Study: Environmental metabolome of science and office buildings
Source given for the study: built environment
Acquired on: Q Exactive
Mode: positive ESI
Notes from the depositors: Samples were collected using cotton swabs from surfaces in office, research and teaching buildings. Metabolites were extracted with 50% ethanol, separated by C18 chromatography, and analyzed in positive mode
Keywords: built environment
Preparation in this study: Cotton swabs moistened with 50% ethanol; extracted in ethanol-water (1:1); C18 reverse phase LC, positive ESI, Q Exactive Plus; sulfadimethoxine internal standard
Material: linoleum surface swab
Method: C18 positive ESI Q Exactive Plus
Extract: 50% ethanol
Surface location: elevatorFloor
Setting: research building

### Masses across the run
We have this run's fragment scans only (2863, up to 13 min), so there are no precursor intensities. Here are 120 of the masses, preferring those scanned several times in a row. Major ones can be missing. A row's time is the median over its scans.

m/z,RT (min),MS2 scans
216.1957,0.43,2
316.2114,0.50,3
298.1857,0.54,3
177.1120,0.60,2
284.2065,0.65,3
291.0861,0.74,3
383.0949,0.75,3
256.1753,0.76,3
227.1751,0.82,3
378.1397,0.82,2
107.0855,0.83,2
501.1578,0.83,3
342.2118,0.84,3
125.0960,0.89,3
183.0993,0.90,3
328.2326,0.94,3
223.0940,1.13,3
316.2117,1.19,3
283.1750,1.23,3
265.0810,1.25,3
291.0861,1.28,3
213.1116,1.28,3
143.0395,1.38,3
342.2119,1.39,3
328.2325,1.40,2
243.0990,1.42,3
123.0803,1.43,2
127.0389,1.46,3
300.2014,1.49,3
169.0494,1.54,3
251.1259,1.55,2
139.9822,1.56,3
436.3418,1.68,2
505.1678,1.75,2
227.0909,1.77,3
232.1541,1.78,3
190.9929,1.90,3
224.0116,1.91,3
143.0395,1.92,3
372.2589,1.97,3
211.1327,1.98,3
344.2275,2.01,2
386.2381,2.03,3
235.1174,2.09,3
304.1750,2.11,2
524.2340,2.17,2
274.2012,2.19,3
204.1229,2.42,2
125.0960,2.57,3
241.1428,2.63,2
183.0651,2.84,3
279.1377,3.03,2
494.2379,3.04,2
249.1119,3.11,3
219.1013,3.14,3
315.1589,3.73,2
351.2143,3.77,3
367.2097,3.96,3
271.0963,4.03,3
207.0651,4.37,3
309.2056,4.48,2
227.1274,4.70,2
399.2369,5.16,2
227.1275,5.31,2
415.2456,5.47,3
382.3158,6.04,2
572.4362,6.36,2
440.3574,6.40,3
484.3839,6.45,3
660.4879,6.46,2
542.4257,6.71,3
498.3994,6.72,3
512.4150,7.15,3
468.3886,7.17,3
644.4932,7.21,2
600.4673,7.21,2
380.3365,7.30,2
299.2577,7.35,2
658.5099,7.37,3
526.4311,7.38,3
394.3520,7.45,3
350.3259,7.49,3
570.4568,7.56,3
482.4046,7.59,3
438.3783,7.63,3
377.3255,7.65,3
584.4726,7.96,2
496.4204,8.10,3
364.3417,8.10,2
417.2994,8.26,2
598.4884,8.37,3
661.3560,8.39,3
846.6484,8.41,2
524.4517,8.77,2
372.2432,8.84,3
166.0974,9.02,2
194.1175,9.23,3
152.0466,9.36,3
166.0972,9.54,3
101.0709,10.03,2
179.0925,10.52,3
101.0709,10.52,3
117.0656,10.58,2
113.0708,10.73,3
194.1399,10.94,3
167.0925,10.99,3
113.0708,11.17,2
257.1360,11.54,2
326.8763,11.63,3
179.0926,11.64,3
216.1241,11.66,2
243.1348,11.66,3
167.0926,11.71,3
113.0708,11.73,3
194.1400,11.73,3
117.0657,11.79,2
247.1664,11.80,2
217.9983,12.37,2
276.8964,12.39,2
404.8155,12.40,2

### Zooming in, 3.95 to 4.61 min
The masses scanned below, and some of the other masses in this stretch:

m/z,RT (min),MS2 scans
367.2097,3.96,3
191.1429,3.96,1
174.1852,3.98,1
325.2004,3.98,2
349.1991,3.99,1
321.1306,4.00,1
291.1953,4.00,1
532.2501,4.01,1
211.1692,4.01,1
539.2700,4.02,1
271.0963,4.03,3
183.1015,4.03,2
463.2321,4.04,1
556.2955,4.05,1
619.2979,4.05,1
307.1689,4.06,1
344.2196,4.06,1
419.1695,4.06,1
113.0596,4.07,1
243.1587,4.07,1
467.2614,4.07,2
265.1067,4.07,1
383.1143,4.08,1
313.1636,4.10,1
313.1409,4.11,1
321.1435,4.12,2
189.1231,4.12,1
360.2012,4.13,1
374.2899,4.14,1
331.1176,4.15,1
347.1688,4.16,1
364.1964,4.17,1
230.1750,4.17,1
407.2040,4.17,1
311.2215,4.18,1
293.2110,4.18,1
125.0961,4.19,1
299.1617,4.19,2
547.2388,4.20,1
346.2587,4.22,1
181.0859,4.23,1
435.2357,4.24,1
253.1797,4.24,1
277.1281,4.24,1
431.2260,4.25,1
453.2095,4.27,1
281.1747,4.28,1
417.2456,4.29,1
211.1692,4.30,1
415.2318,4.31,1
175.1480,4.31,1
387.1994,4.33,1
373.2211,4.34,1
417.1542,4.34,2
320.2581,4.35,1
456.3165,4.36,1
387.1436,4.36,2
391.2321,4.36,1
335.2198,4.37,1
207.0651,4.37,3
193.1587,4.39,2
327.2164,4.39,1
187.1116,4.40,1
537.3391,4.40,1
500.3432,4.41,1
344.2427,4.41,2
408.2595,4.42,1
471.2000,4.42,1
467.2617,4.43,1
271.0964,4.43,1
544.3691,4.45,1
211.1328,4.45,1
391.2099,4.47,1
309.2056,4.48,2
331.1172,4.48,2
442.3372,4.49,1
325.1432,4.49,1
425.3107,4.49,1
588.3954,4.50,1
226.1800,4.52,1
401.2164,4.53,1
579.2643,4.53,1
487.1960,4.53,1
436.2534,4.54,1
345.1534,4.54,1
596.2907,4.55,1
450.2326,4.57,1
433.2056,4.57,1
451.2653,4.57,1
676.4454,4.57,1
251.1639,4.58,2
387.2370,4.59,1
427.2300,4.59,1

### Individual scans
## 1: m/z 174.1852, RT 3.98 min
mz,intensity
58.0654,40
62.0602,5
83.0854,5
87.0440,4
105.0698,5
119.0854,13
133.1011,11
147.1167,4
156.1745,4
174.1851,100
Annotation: Ion C10H24NO+, likely [M+H]+ of C10H23NO; structure open.

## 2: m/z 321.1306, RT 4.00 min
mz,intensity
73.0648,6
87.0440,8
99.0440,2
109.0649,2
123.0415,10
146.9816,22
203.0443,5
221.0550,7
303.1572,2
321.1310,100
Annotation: Ion formula probably C15H22NaO6+.

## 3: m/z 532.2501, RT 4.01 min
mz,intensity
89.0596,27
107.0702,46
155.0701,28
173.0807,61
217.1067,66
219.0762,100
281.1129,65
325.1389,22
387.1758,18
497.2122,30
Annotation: Tentative formulas, best first: C23H38N3O11+, score 0.37. Mass differences fit H2O + NH3 to 497.2122. By mass alone: 173.0807 C8H13O4+, 155.0701 C8H11O3+, 107.0702 C4H11O3+, 89.0596 C4H9O2+.

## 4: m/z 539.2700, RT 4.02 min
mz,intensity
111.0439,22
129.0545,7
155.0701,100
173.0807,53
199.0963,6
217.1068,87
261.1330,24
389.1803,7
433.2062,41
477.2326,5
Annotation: Ion C24H43O13+, likely [M+H]+ of C24H42O13; structure open. Class: Carboxylic acids and derivatives.
Candidates for C24H42O13 [M+H]+, with the chance of each:
13% O=C(CCCCC(=O)OCCOCCOC(=O)CCCCC(=O)OCCOCCO)OCCOCCO (in silico)
87% not listed

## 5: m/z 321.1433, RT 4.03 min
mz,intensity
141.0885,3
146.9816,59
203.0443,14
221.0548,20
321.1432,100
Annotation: Likely Bis(2-butoxyethyl) hydrogen phosphate, CCCCOCCOP(=O)(O)OCCOCCCC (C12H27O6P, [M+Na]+).
Candidates for C12H27O6P [M+Na]+, with the chance of each:
83% Bis(2-butoxyethyl) hydrogen phosphate, CCCCOCCOP(=O)(O)OCCOCCCC
17% not listed

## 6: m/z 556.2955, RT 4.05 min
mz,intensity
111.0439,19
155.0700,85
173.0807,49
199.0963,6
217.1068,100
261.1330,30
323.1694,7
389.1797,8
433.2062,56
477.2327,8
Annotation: Appears at about the same time as scan 4, and the two masses fit one molecule, C24H42O13, as [M+H]+ there and [M+NH4]+ here. That would make the ion C24H46NO13+.
Candidates for C24H42O13 [M+NH4]+, with the chance of each:
18% O=C(CCCCC(=O)OCCOCCOC(=O)CCCCC(=O)OCCOCCO)OCCOCCO (in silico)
82% not listed

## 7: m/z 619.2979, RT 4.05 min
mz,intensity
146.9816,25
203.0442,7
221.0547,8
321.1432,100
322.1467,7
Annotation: Elutes with scan 5, and together they fit one molecule, C12H27O6P, as [M+Na]+ there and [2M+Na]+ here. The ion is then C24H54NaO12P2+.

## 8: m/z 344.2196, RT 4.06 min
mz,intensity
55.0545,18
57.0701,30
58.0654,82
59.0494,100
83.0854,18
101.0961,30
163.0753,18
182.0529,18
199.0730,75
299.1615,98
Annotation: Mass differences fit C2H7N to 299.1615. By mass alone: 101.0961 C6H13O+, 83.0854 C6H11+, 59.0494 C3H7O+, 58.0654 C3H8N+, 57.0701 C4H9+.

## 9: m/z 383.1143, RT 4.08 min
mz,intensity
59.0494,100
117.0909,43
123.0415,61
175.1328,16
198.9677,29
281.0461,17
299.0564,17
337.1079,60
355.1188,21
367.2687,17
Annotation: Mass differences fit CO to 355.1188, CH2O2 to 337.1079. By mass alone: 117.0909 C6H13O2+, 59.0494 C3H7O+.

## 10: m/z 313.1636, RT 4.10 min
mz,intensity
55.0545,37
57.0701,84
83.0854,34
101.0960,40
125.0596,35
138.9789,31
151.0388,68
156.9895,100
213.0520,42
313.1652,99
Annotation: Ion C16H25O6+, likely [M+H]+ of C16H24O6; structure open. This scan alone may not settle the call.

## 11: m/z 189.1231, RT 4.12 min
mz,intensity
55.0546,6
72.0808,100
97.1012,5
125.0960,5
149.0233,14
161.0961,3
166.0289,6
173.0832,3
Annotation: Ion C8H17N2O3+, likely [M+H]+ of C8H16N2O3; structure open.
Candidates for C8H16N2O3 [M+H]+, with the chance of each:
19% Val-L-Ala, CC(NC(=O)C(N)C(C)C)C(=O)O
4% Ala-Val, CC(N)C(=O)NC(C(=O)O)C(C)C
4% Succinate acylated putrescine, NCCCCNC(=O)CCC(=O)O
73% not listed

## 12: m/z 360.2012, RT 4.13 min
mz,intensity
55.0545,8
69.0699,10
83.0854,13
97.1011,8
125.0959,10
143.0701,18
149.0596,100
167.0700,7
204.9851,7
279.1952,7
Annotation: Ion formula probably C17H30NO7+.

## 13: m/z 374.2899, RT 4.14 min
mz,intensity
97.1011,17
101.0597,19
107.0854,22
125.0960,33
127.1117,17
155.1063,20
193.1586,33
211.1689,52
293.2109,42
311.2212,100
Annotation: Ion formula C20H40NO5+; adduct and structure open.

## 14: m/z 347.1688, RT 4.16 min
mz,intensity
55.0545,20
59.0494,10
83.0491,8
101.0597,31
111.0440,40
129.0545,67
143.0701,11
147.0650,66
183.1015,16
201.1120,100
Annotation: Ion formula probably C16H27O8+.

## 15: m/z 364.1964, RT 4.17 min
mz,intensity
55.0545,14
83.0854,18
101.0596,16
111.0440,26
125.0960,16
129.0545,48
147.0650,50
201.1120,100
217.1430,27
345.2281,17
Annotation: Ion C16H30NO8+, likely [M+NH4]+ of C16H26O8; structure open.
Candidates for C16H26O8 [M+NH4]+, with the chance of each:
15% 6-[4-(5-carboxypentanoyloxy)butoxy]-6-oxohexanoic acid, O=C(O)CCCCC(=O)OCCCCOC(=O)CCCCC(=O)O
5% 6-[3-(5-carboxypentanoyloxy)butoxy]-6-oxohexanoic acid, CC(CCOC(=O)CCCCC(=O)O)OC(=O)CCCCC(=O)O
80% not listed

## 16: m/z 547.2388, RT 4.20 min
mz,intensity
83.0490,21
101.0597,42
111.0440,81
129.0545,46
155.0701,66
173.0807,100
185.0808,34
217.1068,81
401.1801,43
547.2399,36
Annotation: Ion formula probably C25H39O13+.

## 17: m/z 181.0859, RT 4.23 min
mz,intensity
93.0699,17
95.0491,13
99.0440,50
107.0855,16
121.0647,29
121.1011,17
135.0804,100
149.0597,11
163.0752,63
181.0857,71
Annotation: Ion formula C10H13O3+; adduct and structure open.

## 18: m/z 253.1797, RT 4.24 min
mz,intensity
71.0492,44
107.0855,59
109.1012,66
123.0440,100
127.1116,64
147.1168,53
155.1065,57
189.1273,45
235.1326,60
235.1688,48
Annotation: Ion C15H25O3+, likely [M+H]+ of C15H24O3; structure open.

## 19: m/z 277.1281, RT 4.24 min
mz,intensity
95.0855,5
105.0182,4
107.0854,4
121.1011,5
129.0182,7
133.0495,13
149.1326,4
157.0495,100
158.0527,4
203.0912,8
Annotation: Likely Triethyl citrate, CCOC(=O)CC(O)(CC(=O)OCC)C(=O)OCC (C12H20O7, [M+H]+).
Candidates for C12H20O7 [M+H]+, with the chance of each:
89% Triethyl citrate, CCOC(=O)CC(O)(CC(=O)OCC)C(=O)OCC
11% not listed

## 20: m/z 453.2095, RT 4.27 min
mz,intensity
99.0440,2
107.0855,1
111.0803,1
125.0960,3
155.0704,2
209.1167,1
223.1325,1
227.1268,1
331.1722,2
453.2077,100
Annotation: Ion formula probably C21H34NaO9+. Another ion of the same compound would help confirm this.

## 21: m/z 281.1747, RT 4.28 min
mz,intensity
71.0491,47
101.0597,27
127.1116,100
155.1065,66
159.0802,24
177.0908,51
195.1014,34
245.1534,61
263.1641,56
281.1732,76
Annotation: Ion formula C16H25O4+; adduct and structure open.

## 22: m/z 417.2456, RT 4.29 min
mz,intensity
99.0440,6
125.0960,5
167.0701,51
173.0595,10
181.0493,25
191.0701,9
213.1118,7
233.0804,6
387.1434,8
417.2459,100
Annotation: Ion C19H38NaO8+, likely [M+Na]+ of C19H38O8; structure open. Another ion of the same compound would help confirm this.

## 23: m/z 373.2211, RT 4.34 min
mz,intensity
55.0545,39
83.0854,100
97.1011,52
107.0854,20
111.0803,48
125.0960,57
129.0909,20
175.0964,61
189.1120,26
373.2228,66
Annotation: Ion formula probably C19H33O7+.

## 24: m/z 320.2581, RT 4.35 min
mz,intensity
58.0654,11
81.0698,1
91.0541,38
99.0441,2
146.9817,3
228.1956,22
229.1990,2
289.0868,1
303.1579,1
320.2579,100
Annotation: Ion C20H34NO2+, likely [M]+ of C20H34NO2; structure open.
Candidates for C20H34NO2 [M]+, with the chance of each:
21% C[N+](C)(CCCCCCCCCCC(=O)O)Cc1ccccc1 (in silico)
79% not listed

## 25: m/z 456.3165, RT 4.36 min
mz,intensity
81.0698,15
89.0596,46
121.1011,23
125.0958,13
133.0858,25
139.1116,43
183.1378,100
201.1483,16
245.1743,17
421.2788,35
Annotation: Ion C21H46NO9+, likely [M+NH4]+ of C21H42O9; structure open.
Candidates for C21H42O9 [M+NH4]+, with the chance of each:
7% O=C(CCCCCCCCO)OCCOCCOCCOCCOCCOCCO (in silico)
3% O=C(O)CCCCCCCCOCCOCCOCCOCCOCCOCCO (in silico)
90% not listed

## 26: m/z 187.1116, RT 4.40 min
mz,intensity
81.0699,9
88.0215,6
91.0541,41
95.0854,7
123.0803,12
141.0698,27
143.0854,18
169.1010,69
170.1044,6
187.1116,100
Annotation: Ion formula C13H15O+; adduct and structure open.

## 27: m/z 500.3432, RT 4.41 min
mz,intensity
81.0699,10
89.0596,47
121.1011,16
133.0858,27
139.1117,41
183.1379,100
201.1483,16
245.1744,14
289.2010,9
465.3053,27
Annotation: Ion C23H50NO10+, likely [M+NH4]+ of C23H46O10; structure open.

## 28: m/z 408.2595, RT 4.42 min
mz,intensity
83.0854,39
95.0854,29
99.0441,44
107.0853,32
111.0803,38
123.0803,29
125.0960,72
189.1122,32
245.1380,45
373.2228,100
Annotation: Ion C19H38NO8+, likely [M+NH4]+ of C19H34O8; structure open.

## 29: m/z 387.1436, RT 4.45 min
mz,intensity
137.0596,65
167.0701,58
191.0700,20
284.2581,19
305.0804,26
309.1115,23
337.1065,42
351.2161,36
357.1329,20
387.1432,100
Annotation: Ion formula C21H23O7+; adduct and structure open.

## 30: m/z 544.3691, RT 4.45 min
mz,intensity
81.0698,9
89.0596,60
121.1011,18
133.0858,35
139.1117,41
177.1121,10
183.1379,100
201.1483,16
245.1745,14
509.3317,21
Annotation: Ion C25H54NO11+, likely [M+NH4]+ of C25H50O11; structure open.

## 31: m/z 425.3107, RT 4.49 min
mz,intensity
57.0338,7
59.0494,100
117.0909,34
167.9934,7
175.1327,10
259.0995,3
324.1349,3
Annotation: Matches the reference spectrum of PPG (7). Formula C21H44O8, ion [M+H]+, structure CC(O)COC(C)COC(C)COC(C)COC(C)COC(C)COC(C)CO.

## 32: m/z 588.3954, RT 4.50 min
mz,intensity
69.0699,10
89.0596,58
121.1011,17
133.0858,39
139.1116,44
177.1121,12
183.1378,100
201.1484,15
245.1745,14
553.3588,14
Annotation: Ion C27H58NO12+, likely [M+NH4]+ of C27H54O12; structure open.

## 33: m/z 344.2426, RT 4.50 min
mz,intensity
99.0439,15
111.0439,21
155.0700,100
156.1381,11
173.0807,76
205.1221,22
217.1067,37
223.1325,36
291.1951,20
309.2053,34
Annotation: Ion C18H34NO5+, likely [M+NH4]+ of C18H30O5; structure open.

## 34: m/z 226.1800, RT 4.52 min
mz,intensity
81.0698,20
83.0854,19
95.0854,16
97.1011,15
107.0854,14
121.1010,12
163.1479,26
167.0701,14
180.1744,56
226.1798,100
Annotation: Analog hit: FA 13:1;O2 | [M+H-H2O]+ | delta -0.9840 | +HN -O. That gives C13H24NO2+. The formula is firmer than the structure.

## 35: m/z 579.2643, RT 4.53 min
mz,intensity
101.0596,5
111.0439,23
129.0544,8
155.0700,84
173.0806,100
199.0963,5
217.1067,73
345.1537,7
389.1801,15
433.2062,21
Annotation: Ion formula probably C26H43O14+.

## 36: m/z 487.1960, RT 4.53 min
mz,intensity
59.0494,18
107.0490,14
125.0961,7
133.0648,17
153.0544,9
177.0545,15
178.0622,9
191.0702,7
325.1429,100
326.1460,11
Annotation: The ion is best explained as C26H31O9+.

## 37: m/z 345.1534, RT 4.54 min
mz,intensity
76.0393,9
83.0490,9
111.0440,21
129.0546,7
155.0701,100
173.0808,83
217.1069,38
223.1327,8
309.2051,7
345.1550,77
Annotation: Ion formula C16H25O8+; adduct and structure open.

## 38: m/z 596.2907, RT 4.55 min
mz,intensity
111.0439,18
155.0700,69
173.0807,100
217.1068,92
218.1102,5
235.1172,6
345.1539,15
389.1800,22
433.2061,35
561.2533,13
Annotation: Ion C26H46NO14+, likely [M+NH4]+ of C26H42O14; structure open.
Candidates for C26H42O14 [M+NH4]+, with the chance of each:
19% O=C(O)CCCCC(=O)OCCOCCOC(=O)CCCCC(=O)OCCOCCOC(=O)CCCCC(=O)O (in silico)
81% not listed

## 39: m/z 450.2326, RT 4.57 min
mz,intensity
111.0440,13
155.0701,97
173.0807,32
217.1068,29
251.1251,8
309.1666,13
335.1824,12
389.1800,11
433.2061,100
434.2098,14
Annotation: Likely 1,4,7,14,17,20-hexaoxacyclohexacosane-8,13,21,26-tetrone, O=C1CCCCC(=O)OCCOCCOC(=O)CCCCC(=O)OCCOCCO1 (C20H32O10, [M+NH4]+).
Candidates for C20H32O10 [M+NH4]+, with the chance of each:
72% 1,4,7,14,17,20-hexaoxacyclohexacosane-8,13,21,26-tetrone, O=C1CCCCC(=O)OCCOCCOC(=O)CCCCC(=O)OCCOCCO1
28% not listed

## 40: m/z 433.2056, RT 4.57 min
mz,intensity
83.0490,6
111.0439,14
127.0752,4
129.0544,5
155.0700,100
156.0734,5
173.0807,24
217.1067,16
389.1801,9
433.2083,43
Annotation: Comes out with scan 39, and together they fit one molecule, C20H32O10, as [M+NH4]+ there and [M+H]+ here. So this ion is probably C20H33O10+.
Candidates for C20H32O10 [M+H]+, with the chance of each:
58% 1,4,7,14,17,20-hexaoxacyclohexacosane-8,13,21,26-tetrone, O=C1CCCCC(=O)OCCOCCOC(=O)CCCCC(=O)OCCOCCO1
42% not listed

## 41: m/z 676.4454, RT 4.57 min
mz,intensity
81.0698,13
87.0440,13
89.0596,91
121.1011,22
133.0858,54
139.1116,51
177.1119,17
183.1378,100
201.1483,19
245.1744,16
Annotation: Ion C31H66NO14+, likely [M+NH4]+ of C31H62O14; structure open.

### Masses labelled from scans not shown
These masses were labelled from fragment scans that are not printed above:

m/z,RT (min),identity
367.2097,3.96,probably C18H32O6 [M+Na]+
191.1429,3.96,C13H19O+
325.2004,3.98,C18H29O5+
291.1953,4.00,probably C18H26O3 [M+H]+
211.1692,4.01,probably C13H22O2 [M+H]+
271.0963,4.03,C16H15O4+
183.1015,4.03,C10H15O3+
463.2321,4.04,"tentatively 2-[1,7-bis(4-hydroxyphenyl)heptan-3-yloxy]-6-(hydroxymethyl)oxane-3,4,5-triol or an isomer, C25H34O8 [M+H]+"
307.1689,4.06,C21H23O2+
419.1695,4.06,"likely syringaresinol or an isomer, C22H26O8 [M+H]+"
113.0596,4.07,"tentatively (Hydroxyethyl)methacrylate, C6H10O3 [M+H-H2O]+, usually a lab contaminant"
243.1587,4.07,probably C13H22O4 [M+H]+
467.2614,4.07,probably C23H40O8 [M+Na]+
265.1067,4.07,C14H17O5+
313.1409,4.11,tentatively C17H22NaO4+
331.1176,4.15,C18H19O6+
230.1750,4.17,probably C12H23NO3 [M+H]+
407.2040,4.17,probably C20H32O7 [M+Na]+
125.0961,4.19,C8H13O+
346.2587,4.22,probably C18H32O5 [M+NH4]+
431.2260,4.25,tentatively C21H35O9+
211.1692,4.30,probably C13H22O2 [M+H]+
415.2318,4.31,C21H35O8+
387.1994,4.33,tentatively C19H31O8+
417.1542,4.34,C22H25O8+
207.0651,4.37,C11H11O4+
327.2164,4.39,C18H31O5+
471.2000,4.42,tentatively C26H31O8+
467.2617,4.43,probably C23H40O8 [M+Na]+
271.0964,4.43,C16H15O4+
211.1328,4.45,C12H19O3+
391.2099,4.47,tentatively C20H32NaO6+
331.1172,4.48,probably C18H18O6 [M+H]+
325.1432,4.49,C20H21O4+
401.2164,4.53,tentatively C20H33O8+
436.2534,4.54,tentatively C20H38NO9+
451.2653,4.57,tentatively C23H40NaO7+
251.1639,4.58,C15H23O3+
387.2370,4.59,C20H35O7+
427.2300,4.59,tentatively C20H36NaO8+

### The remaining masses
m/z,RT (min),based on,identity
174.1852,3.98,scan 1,probably C10H23NO [M+H]+
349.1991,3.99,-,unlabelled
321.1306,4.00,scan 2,tentatively C15H22NaO6+
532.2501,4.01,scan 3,unlabelled
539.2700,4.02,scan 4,probably C24H42O13 [M+H]+
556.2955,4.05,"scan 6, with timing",probably [M+NH4]+ of the molecule that gives 539.2700 (C24H42O13)
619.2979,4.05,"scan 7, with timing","probably [2M+Na]+ of the molecule that gives 321.1435 (likely Bis(2-butoxyethyl) hydrogen phosphate), usually a lab contaminant"
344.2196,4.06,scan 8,unlabelled
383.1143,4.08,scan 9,unlabelled
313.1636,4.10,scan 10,probably C16H24O6 [M+H]+
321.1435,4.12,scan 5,"likely Bis(2-butoxyethyl) hydrogen phosphate, C12H27O6P [M+Na]+, usually a lab contaminant"
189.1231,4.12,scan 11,probably C8H16N2O3 [M+H]+
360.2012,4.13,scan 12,tentatively C17H30NO7+
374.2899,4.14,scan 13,C20H40NO5+
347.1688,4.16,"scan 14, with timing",probably [M+H]+ of the molecule that gives 364.1964 (C16H26O8)
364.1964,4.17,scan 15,probably C16H26O8 [M+NH4]+
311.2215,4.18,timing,probably [M+H-H2O]+ of the molecule that gives 346.2587 (C18H32O5)
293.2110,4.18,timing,probably [M+H-2H2O]+ of the molecule that gives 346.2587 (C18H32O5)
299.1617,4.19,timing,"probably [M+H]+ of the molecule that gives 321.1435 (likely Bis(2-butoxyethyl) hydrogen phosphate), usually a lab contaminant"
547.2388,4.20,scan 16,tentatively C25H39O13+
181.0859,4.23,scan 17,C10H13O3+
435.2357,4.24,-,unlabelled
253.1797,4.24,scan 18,probably C15H24O3 [M+H]+
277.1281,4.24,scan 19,"likely Triethyl citrate, C12H20O7 [M+H]+, usually a lab contaminant"
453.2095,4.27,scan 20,tentatively C21H34NaO9+
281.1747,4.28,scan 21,C16H25O4+
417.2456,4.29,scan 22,probably C19H38O8 [M+Na]+
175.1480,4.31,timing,probably [M+H-2H2O]+ of the molecule that gives 211.1692 (C13H22O2)
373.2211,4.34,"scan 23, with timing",probably [M+H-H2O]+ of the molecule that gives 408.2595 (C19H34O8)
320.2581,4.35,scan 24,probably C20H34NO2 [M]+
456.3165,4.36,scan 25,probably C21H42O9 [M+NH4]+
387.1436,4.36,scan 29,C21H23O7+
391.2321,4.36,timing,probably [M+H]+ of the molecule that gives 408.2595 (C19H34O8)
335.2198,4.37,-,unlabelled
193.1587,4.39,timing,probably [M+H-H2O]+ of the molecule that gives 211.1692 (C13H22O2)
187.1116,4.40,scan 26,C13H15O+
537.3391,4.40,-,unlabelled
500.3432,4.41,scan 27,probably C23H46O10 [M+NH4]+
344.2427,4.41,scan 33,probably C18H30O5 [M+NH4]+
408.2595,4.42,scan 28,probably C19H34O8 [M+NH4]+
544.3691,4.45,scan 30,probably C25H50O11 [M+NH4]+
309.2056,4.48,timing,probably [M+H-H2O]+ of the molecule that gives 344.2427 (C18H30O5)
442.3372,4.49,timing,"probably [M+NH4]+ of the molecule that gives 425.3107 (putatively PPG (7)), usually a lab contaminant"
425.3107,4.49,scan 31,"putatively PPG (7), C21H44O8 [M+H]+, usually a lab contaminant"
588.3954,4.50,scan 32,probably C27H54O12 [M+NH4]+
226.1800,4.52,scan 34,C13H24NO2+
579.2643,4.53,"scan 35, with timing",probably [M+H]+ of the molecule that gives 596.2907 (C26H42O14)
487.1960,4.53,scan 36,C26H31O9+
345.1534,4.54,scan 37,C16H25O8+
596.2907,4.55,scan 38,probably C26H42O14 [M+NH4]+
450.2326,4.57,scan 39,"likely 1,4,7,14,17,20-hexaoxacyclohexacosane-8,13,21,26-tetrone, C20H32O10 [M+NH4]+, usually a lab contaminant"
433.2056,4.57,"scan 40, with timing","probably [M+H]+ of the molecule that gives 450.2326 (C20H32O10), usually a lab contaminant"
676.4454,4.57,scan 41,probably C31H62O14 [M+NH4]+

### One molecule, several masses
- At 4.02 min, 2 masses probably come from one molecule, C24H42O13: 539.2700 [M+H]+ and 556.2955 [M+NH4]+.
- At 4.12 min, 3 masses probably come from one molecule, likely Bis(2-butoxyethyl) hydrogen phosphate (C12H27O6P), usually a lab contaminant: 321.1435 [M+Na]+, 299.1617 [M+H]+ and 619.2979 [2M+Na]+.
- At 4.17 min, 2 masses probably come from one molecule, C16H26O8: 364.1964 [M+NH4]+ and 347.1688 [M+H]+.
- At 4.22 min, 3 masses probably come from one molecule, C18H32O5: 346.2587 [M+NH4]+, 311.2215 [M+H-H2O]+ and 293.2110 [M+H-2H2O]+.
- At 4.30 min, 3 masses probably come from one molecule, C13H22O2: 211.1692 [M+H]+, 193.1587 [M+H-H2O]+ and 175.1480 [M+H-2H2O]+.
- At 4.41 min, 2 masses probably come from one molecule, C18H30O5: 344.2427 [M+NH4]+ and 309.2056 [M+H-H2O]+.
- At 4.42 min, 3 masses probably come from one molecule, C19H34O8: 408.2595 [M+NH4]+, 391.2321 [M+H]+ and 373.2211 [M+H-H2O]+.
- At 4.49 min, 2 masses probably come from one molecule, putatively PPG (7) (C21H44O8), usually a lab contaminant: 425.3107 [M+H]+ and 442.3372 [M+NH4]+.
- At 4.55 min, 2 masses probably come from one molecule, C26H42O14: 596.2907 [M+NH4]+ and 579.2643 [M+H]+.
- At 4.57 min, 2 masses probably come from one molecule, likely 1,4,7,14,17,20-hexaoxacyclohexacosane-8,13,21,26-tetrone (C20H32O10), usually a lab contaminant: 450.2326 [M+NH4]+ and 433.2056 [M+H]+.